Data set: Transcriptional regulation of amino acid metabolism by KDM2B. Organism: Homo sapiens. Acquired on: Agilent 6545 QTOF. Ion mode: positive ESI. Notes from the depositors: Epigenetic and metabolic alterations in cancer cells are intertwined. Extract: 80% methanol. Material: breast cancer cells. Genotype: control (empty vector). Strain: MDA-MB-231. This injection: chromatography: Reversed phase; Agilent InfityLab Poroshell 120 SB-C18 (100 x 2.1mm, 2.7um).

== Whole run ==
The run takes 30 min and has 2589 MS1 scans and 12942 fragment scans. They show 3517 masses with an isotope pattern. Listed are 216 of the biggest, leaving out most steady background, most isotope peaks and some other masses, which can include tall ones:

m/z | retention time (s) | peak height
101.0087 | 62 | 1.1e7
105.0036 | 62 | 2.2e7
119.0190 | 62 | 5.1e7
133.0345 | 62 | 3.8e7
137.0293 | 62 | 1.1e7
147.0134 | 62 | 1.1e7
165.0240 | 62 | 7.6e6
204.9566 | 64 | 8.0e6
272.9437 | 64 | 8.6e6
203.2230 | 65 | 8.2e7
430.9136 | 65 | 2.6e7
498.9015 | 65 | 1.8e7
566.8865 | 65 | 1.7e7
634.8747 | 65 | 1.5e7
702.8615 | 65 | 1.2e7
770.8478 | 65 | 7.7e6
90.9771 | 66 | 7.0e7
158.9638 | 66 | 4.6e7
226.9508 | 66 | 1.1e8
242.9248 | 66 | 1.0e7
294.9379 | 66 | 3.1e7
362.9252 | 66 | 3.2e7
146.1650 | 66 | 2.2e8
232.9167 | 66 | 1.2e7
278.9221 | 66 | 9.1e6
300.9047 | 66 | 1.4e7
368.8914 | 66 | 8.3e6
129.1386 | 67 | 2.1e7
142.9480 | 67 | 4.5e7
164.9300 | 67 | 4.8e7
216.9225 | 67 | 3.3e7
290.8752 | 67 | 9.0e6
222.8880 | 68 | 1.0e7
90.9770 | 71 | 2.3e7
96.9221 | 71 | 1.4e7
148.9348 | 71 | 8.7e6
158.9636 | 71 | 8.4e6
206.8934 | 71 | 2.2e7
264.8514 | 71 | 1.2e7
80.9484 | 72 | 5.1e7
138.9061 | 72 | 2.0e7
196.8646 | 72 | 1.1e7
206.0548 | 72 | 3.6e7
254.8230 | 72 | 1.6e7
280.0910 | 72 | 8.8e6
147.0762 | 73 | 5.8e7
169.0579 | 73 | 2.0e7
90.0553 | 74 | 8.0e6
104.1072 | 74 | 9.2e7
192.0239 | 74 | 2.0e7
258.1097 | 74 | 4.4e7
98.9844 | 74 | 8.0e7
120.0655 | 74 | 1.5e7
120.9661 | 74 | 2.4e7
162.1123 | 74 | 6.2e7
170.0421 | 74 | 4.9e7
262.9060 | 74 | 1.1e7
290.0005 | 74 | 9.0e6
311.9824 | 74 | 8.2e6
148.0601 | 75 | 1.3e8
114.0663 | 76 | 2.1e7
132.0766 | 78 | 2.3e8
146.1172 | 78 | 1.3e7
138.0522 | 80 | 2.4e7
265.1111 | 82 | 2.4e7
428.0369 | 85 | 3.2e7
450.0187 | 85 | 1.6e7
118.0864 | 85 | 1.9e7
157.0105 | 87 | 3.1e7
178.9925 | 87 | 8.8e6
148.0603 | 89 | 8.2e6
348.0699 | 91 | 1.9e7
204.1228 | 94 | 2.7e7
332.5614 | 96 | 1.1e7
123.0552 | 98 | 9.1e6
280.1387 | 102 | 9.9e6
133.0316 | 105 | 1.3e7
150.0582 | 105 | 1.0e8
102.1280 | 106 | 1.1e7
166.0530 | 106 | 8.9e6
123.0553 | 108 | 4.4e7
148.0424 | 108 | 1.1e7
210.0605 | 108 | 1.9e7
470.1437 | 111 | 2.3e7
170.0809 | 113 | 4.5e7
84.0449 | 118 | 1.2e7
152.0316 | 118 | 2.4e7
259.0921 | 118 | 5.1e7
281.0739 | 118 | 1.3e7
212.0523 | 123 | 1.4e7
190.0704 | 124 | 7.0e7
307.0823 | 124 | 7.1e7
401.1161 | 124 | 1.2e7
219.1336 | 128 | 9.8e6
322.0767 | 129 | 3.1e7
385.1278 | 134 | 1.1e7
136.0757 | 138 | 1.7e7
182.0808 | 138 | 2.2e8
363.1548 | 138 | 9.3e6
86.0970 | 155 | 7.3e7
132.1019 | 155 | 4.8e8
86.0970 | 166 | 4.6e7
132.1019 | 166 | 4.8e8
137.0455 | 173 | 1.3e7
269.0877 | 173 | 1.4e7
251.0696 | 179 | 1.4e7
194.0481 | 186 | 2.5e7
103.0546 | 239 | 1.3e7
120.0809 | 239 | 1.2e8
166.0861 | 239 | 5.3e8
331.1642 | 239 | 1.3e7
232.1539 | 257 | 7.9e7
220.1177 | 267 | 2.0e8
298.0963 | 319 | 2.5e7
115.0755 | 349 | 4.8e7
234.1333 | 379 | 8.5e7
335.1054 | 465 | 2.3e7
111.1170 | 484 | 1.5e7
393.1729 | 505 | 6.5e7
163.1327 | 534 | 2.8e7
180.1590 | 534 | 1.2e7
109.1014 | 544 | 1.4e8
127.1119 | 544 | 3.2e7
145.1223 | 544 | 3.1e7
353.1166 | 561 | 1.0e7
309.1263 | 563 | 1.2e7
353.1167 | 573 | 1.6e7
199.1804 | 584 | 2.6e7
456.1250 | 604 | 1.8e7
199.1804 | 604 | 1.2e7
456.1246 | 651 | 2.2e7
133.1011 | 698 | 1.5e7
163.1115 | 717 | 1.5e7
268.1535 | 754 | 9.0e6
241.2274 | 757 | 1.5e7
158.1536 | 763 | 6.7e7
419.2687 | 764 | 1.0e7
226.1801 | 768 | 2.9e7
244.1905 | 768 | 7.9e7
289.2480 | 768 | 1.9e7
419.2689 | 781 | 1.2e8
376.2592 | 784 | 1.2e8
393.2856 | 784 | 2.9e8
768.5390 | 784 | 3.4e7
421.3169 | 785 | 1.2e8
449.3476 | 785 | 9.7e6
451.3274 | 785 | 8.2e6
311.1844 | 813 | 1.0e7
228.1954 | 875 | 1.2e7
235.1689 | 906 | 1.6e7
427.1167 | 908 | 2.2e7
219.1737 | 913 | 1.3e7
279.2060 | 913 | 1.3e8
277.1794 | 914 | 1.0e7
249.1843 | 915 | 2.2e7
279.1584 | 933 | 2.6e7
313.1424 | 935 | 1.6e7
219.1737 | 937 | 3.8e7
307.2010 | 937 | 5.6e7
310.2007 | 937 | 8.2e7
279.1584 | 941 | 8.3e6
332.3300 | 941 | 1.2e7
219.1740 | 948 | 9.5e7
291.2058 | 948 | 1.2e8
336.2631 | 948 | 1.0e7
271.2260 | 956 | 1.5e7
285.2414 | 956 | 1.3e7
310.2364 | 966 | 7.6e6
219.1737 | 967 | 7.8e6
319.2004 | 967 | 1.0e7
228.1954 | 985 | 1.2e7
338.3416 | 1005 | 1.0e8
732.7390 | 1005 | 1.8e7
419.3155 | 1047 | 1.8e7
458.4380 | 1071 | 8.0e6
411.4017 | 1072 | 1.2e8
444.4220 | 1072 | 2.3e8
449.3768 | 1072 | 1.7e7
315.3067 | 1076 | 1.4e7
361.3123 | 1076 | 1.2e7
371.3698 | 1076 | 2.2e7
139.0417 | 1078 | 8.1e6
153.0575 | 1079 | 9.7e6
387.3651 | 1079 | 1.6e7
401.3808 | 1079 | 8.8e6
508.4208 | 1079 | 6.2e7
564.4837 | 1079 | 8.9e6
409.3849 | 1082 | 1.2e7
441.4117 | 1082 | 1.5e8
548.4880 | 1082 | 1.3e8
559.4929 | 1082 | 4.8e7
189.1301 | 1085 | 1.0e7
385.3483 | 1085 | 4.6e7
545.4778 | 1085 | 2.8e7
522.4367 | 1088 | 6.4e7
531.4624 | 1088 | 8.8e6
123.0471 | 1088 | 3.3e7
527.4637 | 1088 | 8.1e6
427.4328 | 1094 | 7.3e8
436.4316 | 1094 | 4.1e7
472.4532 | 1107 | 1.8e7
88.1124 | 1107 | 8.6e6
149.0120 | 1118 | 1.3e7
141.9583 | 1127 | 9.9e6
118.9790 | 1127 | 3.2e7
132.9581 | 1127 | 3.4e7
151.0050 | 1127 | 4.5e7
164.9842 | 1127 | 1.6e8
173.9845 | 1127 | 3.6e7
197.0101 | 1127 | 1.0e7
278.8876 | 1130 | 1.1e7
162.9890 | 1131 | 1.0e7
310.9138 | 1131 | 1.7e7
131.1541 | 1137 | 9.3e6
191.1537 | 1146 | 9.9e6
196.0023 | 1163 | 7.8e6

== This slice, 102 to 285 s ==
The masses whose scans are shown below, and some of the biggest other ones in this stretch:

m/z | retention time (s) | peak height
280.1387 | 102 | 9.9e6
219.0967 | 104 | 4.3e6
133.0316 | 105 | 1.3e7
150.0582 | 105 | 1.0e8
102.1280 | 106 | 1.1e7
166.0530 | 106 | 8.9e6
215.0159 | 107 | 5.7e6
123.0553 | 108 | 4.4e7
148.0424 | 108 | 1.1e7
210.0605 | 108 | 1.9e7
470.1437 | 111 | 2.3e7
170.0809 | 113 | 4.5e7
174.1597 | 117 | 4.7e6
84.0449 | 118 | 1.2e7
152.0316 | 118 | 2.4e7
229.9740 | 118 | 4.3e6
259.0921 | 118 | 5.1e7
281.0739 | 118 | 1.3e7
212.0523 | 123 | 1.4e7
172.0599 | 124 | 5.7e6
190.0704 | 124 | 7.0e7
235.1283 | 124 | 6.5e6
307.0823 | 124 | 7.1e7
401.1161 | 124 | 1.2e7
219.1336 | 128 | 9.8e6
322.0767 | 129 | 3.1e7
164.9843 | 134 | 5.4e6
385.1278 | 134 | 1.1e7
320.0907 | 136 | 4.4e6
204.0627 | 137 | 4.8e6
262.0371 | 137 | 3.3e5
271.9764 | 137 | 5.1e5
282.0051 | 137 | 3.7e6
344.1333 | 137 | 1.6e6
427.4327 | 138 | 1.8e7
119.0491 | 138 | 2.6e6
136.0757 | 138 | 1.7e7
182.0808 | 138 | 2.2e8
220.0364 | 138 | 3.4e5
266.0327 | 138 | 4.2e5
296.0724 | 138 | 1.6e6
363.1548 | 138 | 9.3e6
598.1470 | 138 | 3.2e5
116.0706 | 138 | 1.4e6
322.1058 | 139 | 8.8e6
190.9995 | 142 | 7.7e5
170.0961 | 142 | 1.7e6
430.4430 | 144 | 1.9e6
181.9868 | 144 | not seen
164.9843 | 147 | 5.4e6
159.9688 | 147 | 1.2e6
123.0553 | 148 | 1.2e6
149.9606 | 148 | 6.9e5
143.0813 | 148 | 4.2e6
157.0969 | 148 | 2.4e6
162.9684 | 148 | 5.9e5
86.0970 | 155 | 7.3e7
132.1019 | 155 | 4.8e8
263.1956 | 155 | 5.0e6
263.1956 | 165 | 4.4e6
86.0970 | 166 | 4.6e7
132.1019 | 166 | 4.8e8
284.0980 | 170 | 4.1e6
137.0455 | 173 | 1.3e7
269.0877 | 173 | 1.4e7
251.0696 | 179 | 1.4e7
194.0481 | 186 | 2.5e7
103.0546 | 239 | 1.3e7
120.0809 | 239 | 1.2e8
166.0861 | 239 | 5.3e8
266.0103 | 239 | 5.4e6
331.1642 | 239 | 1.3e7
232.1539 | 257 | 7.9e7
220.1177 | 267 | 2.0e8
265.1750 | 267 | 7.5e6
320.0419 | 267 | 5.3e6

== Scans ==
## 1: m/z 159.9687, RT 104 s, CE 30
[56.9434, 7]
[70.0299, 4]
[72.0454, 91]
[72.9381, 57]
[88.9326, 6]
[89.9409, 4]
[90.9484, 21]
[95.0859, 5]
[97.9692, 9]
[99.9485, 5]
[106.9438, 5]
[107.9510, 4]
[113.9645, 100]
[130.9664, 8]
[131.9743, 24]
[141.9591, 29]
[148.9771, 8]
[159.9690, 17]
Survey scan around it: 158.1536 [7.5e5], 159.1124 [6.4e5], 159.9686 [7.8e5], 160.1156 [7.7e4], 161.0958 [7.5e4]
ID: Likely inorganic or metal-containing ion.

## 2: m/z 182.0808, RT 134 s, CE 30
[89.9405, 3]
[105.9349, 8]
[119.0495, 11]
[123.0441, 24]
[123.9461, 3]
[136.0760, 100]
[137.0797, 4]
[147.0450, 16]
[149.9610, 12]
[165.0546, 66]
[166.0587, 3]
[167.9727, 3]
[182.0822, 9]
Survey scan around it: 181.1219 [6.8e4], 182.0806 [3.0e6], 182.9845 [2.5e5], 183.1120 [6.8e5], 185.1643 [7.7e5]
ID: Level 2: Tyrosine | C9H11NO3 | [M+H]+ | NC(Cc1ccc(O)cc1)C(=O)O.
Peak formulas, by exact mass: 119.0495 C8H7O+ (loss of CH5NO2); 123.0441 C7H7O2+ (loss of C2H5NO); 136.0760 C8H10NO+ (loss of CH2O2); 147.0450 C9H7O2+ (loss of H2O + NH3); 165.0546 C9H9O3+ (loss of NH3); 182.0822 C9H12NO3+ (precursor)

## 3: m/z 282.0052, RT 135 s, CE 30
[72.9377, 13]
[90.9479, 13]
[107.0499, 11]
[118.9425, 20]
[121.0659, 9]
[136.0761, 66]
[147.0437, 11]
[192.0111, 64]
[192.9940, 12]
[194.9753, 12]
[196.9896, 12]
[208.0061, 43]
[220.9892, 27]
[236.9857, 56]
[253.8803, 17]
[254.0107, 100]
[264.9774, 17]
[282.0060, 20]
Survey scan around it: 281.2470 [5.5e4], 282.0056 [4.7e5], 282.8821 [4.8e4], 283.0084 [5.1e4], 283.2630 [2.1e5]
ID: Probably not a sample metabolite as such: iron adduct ion, FeC10H12NO5+.

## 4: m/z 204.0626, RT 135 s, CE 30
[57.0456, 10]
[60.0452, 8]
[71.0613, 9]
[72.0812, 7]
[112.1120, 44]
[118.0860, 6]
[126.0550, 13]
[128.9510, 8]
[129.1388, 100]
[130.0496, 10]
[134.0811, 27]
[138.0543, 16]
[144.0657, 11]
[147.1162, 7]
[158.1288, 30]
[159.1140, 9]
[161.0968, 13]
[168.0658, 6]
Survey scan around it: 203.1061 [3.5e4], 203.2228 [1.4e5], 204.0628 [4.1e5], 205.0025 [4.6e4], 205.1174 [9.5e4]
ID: Comes out with scan 2, and together they fit one molecule, C9H11NO3, as [M+H]+ there and [M+Na]+ here. So this ion is probably C9H11NNaO3+.

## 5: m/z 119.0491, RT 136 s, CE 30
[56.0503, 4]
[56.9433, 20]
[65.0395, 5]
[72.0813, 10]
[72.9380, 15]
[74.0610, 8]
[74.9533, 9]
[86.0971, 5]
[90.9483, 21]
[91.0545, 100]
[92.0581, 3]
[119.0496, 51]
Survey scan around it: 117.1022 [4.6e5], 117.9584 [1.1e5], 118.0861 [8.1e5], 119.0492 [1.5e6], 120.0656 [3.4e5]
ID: Appears at about the same time as scan 2, which has this ion among its fragments, so it may be a piece formed before the scan. From this scan alone: Tentative composition C8H7O+. Possibly formed in the source.
Peak formulas, by exact mass: 65.0395 C5H5+ (loss of C3H2O); 91.0545 C7H7+ (loss of CO); 119.0496 C8H7O+ (precursor)

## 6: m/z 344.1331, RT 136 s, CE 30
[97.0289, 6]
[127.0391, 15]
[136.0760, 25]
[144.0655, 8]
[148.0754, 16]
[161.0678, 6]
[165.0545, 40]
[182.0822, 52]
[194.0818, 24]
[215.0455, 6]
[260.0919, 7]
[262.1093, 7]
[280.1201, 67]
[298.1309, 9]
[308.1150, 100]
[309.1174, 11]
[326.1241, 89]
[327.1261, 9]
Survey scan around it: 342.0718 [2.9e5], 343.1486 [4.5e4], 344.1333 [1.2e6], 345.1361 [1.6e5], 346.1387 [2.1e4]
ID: Likely formula C15H21NO8 ([M+H]+, ion C15H22NO8+).
Peak formulas, by exact mass: 97.0289 C5H5O2+; 127.0391 C6H7O3+; 136.0760 C8H10NO+; 144.0655 C6H10NO3+; 148.0754 C9H10NO+; 165.0545 C9H9O3+; 182.0822 C9H12NO3+; 194.0818 C10H12NO3+; 260.0919 C14H14NO4+; 262.1093 C14H16NO4+; 308.1150 C15H18NO6+ (loss of 2 H2O); 326.1241 C15H20NO7+ (loss of H2O)
Chance of each structure for C15H21NO8 [M+H]+: N-(1-deoxy-fructopyranos-1-yl)-tyrosine betaine, O=C(O)C(Cc1ccc(O)cc1)NCC1(O)OCC(O)C(O)C1O, p=0.18; N-Fructosyl tyrosine, O=C(O)C(Cc1ccc(O)cc1)NCC1(O)OC(CO)C(O)C1O, p=0.17; O=C(O)C(Cc1ccc(O)cc1)NCC(=O)C(O)C(O)C(O)CO, p=0.03; none of these, p=0.62

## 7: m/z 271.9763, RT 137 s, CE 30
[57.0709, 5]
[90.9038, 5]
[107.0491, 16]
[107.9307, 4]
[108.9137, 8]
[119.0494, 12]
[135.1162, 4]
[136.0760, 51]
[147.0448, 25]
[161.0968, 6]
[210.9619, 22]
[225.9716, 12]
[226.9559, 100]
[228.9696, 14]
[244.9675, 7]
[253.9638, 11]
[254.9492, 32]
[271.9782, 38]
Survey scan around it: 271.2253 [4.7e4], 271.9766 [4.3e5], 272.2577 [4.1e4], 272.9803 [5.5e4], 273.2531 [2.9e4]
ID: Likely inorganic or metal-containing ion.

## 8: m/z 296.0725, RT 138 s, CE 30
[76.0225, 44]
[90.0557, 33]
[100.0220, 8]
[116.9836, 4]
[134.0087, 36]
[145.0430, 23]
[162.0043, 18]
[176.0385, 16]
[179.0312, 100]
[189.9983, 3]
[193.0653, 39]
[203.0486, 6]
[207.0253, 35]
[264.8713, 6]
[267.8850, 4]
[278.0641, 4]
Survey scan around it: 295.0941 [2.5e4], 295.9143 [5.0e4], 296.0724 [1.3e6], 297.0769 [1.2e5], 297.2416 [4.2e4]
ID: Tentatively Cys-Cys-Ala, CC(NC(=O)C(CS)NC(=O)C(N)CS)C(=O)O or a related isomer (C9H17N3O4S2, [M+H]+).
Peak formulas, by exact mass: 76.0225 C2H6NS+; 90.0557 C3H8NO2+; 100.0220 C4H6NS+; 116.9836 C4H5S2+; 145.0430 C5H9N2OS+; 162.0043 C5H8NOS2+; 176.0385 C6H10NO3S+; 179.0312 C5H11N2OS2+; 193.0653 C6H13N2O3S+; 203.0486 C7H11N2O3S+ (loss of C2H7NOS)

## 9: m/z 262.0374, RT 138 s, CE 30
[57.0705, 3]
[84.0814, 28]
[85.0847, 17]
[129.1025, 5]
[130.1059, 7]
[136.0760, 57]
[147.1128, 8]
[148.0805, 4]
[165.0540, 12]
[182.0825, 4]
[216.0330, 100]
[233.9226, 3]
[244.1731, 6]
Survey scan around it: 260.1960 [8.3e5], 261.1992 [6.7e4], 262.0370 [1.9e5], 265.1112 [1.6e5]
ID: Tentatively tyrosine O-sulfate, NC(Cc1ccc(OS(=O)(=O)O)cc1)C(=O)O (C9H11NO6S, [M+H]+).
Peak formulas, by exact mass: 84.0814 C5H10N+; 136.0760 C8H10NO+; 182.0825 C9H12NO3+ (loss of SO3); 216.0330 C8H10NO4S+ (loss of CH2O2)
Chance of each structure for C9H11NO6S [M+H]+: tyrosine O-sulfate, NC(Cc1ccc(OS(=O)(=O)O)cc1)C(=O)O, p=0.69; none of these, p=0.31

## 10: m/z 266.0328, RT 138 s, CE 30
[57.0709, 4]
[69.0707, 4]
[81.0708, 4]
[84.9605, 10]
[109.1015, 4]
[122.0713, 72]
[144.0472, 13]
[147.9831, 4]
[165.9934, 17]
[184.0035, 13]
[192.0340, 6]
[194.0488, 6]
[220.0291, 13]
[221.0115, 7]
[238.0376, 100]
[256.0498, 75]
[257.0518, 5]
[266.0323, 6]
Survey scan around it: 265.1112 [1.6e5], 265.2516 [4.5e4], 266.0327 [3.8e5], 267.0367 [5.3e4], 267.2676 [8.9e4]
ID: Probably not a sample metabolite as such: calcium adduct ion, CaC10H12NO5+.

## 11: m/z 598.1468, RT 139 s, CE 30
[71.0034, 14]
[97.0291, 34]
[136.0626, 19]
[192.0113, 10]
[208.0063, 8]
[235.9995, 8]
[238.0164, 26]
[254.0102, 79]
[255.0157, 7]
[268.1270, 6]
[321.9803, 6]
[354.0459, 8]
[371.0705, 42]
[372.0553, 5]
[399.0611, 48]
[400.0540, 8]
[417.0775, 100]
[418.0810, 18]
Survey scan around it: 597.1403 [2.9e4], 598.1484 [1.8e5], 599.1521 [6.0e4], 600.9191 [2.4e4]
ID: By mass alone: 136.0626 C5H6N5+, 97.0291 C5H5O2+. Commonly read as 136.0626 (protonated adenine), though other structures fit. Candidate ion formulas, none certain: C20H32N5O12S2+, score 0.35.

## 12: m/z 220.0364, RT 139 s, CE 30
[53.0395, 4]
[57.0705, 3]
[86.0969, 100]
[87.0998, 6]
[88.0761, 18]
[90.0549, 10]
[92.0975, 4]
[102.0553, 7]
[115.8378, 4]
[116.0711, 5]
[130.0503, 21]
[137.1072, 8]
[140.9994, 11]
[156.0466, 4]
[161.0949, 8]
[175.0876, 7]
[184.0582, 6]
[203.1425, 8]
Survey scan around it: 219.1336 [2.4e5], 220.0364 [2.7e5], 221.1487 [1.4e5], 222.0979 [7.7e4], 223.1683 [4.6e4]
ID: Appears at about the same time as scan 2, and together they fit one molecule, C9H11NO3, as [M+H]+ there and [M+K]+ here. The ion is then C9H11KNO3+.

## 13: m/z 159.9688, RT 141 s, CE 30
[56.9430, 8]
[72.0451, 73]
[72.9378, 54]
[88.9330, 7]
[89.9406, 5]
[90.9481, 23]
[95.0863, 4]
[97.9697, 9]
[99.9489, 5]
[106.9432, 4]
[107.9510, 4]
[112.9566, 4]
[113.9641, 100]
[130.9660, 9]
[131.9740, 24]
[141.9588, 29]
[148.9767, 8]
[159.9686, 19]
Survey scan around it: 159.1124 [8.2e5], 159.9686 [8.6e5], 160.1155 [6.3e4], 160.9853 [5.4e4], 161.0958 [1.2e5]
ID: Likely inorganic or metal-containing ion.

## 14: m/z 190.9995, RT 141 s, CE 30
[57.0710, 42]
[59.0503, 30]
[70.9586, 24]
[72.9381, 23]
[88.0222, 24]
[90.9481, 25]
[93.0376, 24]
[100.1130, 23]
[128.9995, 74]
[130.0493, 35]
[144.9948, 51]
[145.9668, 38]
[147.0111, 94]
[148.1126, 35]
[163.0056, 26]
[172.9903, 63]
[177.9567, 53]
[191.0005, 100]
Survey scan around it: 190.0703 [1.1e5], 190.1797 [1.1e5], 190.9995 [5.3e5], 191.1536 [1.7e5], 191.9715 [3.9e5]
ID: Probably not a sample metabolite as such: iron adduct ion, FeC5H11O4+.

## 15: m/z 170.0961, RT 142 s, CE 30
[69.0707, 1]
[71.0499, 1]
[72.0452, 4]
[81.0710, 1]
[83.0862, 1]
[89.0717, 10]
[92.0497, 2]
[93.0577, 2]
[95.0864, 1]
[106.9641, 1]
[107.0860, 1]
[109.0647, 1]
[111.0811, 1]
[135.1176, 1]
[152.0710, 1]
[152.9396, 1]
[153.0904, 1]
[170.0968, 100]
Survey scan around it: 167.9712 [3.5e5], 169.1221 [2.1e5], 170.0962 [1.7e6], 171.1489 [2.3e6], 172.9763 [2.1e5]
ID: Ion formula C12H12N+; adduct and structure open.

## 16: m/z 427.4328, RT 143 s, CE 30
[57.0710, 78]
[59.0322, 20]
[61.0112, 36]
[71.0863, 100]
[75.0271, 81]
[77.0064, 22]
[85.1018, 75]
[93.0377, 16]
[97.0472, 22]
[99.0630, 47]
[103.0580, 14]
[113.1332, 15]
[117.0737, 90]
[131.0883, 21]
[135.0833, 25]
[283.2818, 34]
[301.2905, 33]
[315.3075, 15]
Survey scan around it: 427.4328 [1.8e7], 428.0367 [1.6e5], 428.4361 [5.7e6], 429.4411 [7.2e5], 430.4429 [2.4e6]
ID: By mass alone: 113.1332 C8H17+, 85.1018 C6H13+, 71.0863 C5H11+.

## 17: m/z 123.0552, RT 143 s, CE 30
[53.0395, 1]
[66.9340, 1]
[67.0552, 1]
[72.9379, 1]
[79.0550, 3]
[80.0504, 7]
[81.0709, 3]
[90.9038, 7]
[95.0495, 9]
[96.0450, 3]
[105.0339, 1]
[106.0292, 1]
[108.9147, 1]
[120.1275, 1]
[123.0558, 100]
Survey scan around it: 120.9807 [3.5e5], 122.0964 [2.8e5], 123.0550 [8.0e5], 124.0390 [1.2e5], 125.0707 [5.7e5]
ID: Ion formula C6H7N2O+; adduct and structure open.

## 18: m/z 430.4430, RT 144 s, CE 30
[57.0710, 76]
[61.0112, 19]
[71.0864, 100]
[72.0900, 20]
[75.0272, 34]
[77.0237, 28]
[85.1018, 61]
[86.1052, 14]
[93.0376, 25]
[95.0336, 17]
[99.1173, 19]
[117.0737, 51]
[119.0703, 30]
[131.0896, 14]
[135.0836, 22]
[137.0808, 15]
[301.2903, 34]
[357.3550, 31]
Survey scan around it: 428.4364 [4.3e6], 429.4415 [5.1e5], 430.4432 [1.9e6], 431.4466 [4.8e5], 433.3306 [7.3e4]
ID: By mass alone: 119.0703 C5H11O3+, 99.1173 C7H15+, 85.1018 C6H13+, 77.0237 C2H5O3+.

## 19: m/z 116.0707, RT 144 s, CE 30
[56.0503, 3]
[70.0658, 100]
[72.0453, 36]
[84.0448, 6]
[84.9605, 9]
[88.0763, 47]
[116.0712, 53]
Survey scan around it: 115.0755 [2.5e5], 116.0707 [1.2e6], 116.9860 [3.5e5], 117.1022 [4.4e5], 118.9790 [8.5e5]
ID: Likely formula C5H9NO2 ([M+H]+, ion C5H10NO2+).
Peak formulas, by exact mass: 70.0658 C4H8N+ (loss of CH2O2); 72.0453 C3H6NO+ (loss of C2H4O); 84.0448 C4H6NO+ (loss of CH4O); 88.0763 C4H10NO+ (loss of CO); 116.0712 C5H10NO2+ (precursor)

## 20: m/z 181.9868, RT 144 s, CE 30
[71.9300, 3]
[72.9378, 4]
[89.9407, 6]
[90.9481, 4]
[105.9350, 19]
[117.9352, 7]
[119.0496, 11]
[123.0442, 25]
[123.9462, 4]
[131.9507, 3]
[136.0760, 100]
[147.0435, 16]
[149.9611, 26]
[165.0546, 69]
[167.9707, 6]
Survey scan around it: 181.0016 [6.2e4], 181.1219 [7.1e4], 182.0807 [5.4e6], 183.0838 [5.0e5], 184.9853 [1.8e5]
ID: Likely inorganic or metal-containing ion.

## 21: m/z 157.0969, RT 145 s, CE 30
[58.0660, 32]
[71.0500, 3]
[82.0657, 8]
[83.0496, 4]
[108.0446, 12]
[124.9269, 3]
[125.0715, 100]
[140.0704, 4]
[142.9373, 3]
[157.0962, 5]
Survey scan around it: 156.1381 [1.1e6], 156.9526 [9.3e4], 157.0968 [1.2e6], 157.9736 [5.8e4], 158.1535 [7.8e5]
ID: Likely formula C7H12N2O2 ([M+H]+, ion C7H13N2O2+).
Peak formulas, by exact mass: 58.0660 C3H8N+ (loss of C4H5NO2); 82.0657 C5H8N+ (loss of C2H5NO2); 83.0496 C5H7O+ (loss of C2H6N2O); 108.0446 C6H6NO+; 125.0715 C6H9N2O+ (loss of CH4O); 157.0962 C7H13N2O2+ (precursor)

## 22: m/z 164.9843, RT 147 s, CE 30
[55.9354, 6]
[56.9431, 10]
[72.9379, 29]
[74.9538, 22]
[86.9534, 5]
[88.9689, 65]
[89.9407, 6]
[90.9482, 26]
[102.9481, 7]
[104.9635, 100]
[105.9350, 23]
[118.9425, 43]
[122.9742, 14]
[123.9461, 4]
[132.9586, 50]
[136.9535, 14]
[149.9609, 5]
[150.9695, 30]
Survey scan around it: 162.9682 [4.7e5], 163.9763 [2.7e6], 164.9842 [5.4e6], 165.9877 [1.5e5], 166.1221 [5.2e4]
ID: Likely inorganic or metal-containing ion.

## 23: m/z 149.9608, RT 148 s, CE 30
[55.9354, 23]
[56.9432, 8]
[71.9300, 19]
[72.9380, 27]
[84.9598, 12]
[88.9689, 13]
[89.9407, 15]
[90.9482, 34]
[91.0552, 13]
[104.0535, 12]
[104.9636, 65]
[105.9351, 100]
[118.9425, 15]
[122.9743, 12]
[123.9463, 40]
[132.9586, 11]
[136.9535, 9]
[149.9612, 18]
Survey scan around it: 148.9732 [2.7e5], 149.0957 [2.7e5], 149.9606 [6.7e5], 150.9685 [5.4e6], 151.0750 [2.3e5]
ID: Likely inorganic or metal-containing ion.

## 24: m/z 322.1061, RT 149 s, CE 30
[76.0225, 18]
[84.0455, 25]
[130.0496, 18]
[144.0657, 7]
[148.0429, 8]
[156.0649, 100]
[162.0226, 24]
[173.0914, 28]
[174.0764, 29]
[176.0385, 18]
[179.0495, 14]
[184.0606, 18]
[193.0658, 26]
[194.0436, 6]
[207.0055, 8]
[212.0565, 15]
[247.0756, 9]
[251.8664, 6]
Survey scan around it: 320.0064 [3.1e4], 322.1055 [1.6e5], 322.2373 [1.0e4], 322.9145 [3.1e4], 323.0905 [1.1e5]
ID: Likely formula C11H19N3O6S ([M+H]+, ion C11H20N3O6S+).
Peak formulas, by exact mass: 76.0225 C2H6NS+; 84.0455 C4H6NO+; 130.0496 C5H8NO3+; 144.0657 C6H10NO3+; 148.0429 C5H10NO2S+; 162.0226 C5H8NO3S+; 174.0764 C7H12NO4+; 176.0385 C6H10NO3S+; 179.0495 C5H11N2O3S+; 184.0606 C8H10NO4+; 193.0658 C6H13N2O3S+; 212.0565 C9H10NO5+; 247.0756 C9H15N2O4S+ (loss of C2H5NO2)
Chance of each structure for C11H19N3O6S [M+H]+: CC(NC(CCC(N)=O)C(=O)O)C(=O)NC(CS)C(=O)O (in silico), p=0.19; none of these, p=0.81

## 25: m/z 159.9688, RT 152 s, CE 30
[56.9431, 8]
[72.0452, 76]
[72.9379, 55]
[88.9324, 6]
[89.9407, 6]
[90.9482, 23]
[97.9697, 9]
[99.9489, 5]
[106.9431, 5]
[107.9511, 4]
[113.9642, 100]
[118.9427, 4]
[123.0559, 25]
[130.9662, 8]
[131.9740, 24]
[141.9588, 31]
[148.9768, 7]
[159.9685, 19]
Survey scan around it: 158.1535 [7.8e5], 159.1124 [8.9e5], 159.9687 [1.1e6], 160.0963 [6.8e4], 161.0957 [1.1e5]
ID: Likely inorganic or metal-containing ion.

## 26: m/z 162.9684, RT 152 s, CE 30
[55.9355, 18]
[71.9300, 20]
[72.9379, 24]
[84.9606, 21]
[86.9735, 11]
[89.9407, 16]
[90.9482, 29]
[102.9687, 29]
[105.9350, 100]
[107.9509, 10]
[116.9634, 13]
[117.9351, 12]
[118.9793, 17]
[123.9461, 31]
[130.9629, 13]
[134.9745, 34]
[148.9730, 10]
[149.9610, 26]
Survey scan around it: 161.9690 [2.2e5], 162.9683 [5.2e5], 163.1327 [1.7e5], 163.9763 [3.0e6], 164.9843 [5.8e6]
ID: Likely inorganic or metal-containing ion.

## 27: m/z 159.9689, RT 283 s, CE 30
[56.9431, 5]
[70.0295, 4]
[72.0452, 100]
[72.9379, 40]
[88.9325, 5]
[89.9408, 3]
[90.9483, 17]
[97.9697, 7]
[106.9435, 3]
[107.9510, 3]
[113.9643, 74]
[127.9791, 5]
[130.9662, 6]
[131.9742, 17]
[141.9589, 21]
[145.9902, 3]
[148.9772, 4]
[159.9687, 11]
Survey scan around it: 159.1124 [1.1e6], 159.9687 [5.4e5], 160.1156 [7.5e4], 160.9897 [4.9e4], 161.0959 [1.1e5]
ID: Likely inorganic or metal-containing ion.

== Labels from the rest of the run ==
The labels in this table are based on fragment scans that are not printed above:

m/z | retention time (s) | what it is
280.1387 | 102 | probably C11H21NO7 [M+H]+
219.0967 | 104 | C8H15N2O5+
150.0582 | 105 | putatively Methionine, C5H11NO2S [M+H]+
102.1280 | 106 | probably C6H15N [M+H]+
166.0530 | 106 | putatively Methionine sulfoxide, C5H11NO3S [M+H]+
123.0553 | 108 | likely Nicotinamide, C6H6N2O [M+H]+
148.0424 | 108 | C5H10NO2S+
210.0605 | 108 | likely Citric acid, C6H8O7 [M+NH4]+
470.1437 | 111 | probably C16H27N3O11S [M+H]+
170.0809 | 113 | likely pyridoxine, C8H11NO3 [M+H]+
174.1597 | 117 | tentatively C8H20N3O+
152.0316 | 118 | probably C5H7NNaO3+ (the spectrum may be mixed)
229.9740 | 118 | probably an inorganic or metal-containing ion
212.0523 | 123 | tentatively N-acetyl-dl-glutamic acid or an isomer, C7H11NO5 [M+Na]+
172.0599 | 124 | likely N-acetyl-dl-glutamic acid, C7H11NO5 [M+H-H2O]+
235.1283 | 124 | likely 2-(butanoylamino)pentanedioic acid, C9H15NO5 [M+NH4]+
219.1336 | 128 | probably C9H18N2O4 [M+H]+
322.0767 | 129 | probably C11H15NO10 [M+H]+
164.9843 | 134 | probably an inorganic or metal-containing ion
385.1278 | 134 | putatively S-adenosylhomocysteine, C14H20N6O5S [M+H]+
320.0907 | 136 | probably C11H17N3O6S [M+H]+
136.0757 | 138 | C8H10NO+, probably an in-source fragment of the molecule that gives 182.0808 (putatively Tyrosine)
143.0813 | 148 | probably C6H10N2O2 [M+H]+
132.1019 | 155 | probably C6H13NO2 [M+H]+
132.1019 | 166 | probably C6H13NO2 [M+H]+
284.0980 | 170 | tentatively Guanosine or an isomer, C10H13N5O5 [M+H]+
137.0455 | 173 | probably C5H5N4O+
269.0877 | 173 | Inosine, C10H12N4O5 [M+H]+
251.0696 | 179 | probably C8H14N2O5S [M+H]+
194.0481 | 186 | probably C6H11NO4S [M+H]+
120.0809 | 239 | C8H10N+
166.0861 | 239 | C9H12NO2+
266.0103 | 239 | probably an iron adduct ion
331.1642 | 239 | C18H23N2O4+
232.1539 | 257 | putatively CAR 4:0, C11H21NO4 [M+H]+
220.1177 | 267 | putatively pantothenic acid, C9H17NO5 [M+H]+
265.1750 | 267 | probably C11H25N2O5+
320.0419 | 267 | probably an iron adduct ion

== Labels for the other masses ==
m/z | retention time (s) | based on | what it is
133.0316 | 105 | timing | probably [M+H-NH3]+ of the molecule that gives 150.0582 (putatively Methionine)
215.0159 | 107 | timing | probably [M+Na]+ of the molecule that gives 210.0605 (likely Citric acid)
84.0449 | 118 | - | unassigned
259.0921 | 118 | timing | probably [2M+H]+ of the molecule that gives 152.0316 (C5H7NO3)
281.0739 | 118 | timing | probably [2M+Na]+ of the molecule that gives 152.0316 (C5H7NO3)
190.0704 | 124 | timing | probably [M+H]+ of the molecule that gives 172.0599 (likely N-acetyl-dl-glutamic acid)
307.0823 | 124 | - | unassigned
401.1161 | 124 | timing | probably [2M+Na]+ of the molecule that gives 172.0599 (likely N-acetyl-dl-glutamic acid)
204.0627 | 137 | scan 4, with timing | probably [M+Na]+ of the molecule that gives 182.0808 (putatively Tyrosine)
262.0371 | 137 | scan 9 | tentatively tyrosine O-sulfate, C9H11NO6S [M+H]+
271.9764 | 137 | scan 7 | probably an inorganic or metal-containing ion
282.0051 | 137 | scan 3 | probably an iron adduct ion
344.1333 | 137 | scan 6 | probably C15H21NO8 [M+H]+
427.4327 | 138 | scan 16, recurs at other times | unassigned (perhaps background, or a peak's tail)
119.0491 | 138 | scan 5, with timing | C8H7O+, probably an in-source fragment of the molecule that gives 182.0808 (putatively Tyrosine)
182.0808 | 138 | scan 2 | putatively Tyrosine, C9H11NO3 [M+H]+
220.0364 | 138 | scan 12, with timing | probably [M+K]+ of the molecule that gives 182.0808 (putatively Tyrosine)
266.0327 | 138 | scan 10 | probably a calcium adduct ion
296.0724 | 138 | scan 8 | tentatively Cys-Cys-Ala or an isomer, C9H17N3O4S2 [M+H]+
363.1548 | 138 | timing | probably [2M+H]+ of the molecule that gives 182.0808 (putatively Tyrosine)
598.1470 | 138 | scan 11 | unassigned
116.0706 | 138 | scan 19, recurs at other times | probably C5H9NO2 [M+H]+ (perhaps background, or a peak's tail)
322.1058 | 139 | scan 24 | probably C11H19N3O6S [M+H]+
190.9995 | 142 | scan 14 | probably an iron adduct ion
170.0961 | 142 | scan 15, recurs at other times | probably C12H12N+ (perhaps background, or a peak's tail)
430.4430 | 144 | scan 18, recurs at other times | unassigned (perhaps background, or a peak's tail)
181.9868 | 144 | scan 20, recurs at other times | probably an inorganic or metal-containing ion (not in the survey scan, so doubtful) (perhaps background, or a peak's tail)
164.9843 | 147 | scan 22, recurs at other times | probably an inorganic or metal-containing ion (perhaps background, or a peak's tail)
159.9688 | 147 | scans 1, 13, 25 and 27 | probably an inorganic or metal-containing ion
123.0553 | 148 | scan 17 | probably C6H7N2O+
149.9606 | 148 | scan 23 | probably an inorganic or metal-containing ion
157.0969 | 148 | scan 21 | probably C7H12N2O2 [M+H]+
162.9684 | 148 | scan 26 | probably an inorganic or metal-containing ion
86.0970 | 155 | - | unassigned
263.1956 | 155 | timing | probably [2M+H]+ of the molecule that gives 132.1019 (C6H13NO2)
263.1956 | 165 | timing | probably [2M+H]+ of the molecule that gives 132.1019 (C6H13NO2)
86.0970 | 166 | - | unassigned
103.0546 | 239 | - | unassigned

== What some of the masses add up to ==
- At 105 s, 2 masses probably come from one molecule, putatively Methionine (C5H11NO2S): 150.0582 [M+H]+ and 133.0316 [M+H-NH3]+.
- At 108 s, 2 masses probably come from one molecule, likely Citric acid (C6H8O7): 210.0605 [M+NH4]+ and 215.0159 [M+Na]+.
- At 118 s, 3 masses probably come from one molecule, C5H7NO3: 152.0316 [M+Na]+, 259.0921 [2M+H]+ and 281.0739 [2M+Na]+.
- At 124 s, 3 masses probably come from one molecule, likely N-acetyl-dl-glutamic acid (C7H11NO5): 172.0599 [M+H-H2O]+, 190.0704 [M+H]+ and 401.1161 [2M+Na]+.
- At 138 s, 6 masses probably come from one molecule, putatively Tyrosine (C9H11NO3): 182.0808 [M+H]+, 204.0627 [M+Na]+, 220.0364 [M+K]+, 363.1548 [2M+H]+, 119.0491 fragment and 136.0757 fragment.
- At 155 s, 2 masses probably come from one molecule, C6H13NO2: 132.1019 [M+H]+ and 263.1956 [2M+H]+.
- At 166 s, 2 masses probably come from one molecule, C6H13NO2: 132.1019 [M+H]+ and 263.1956 [2M+H]+.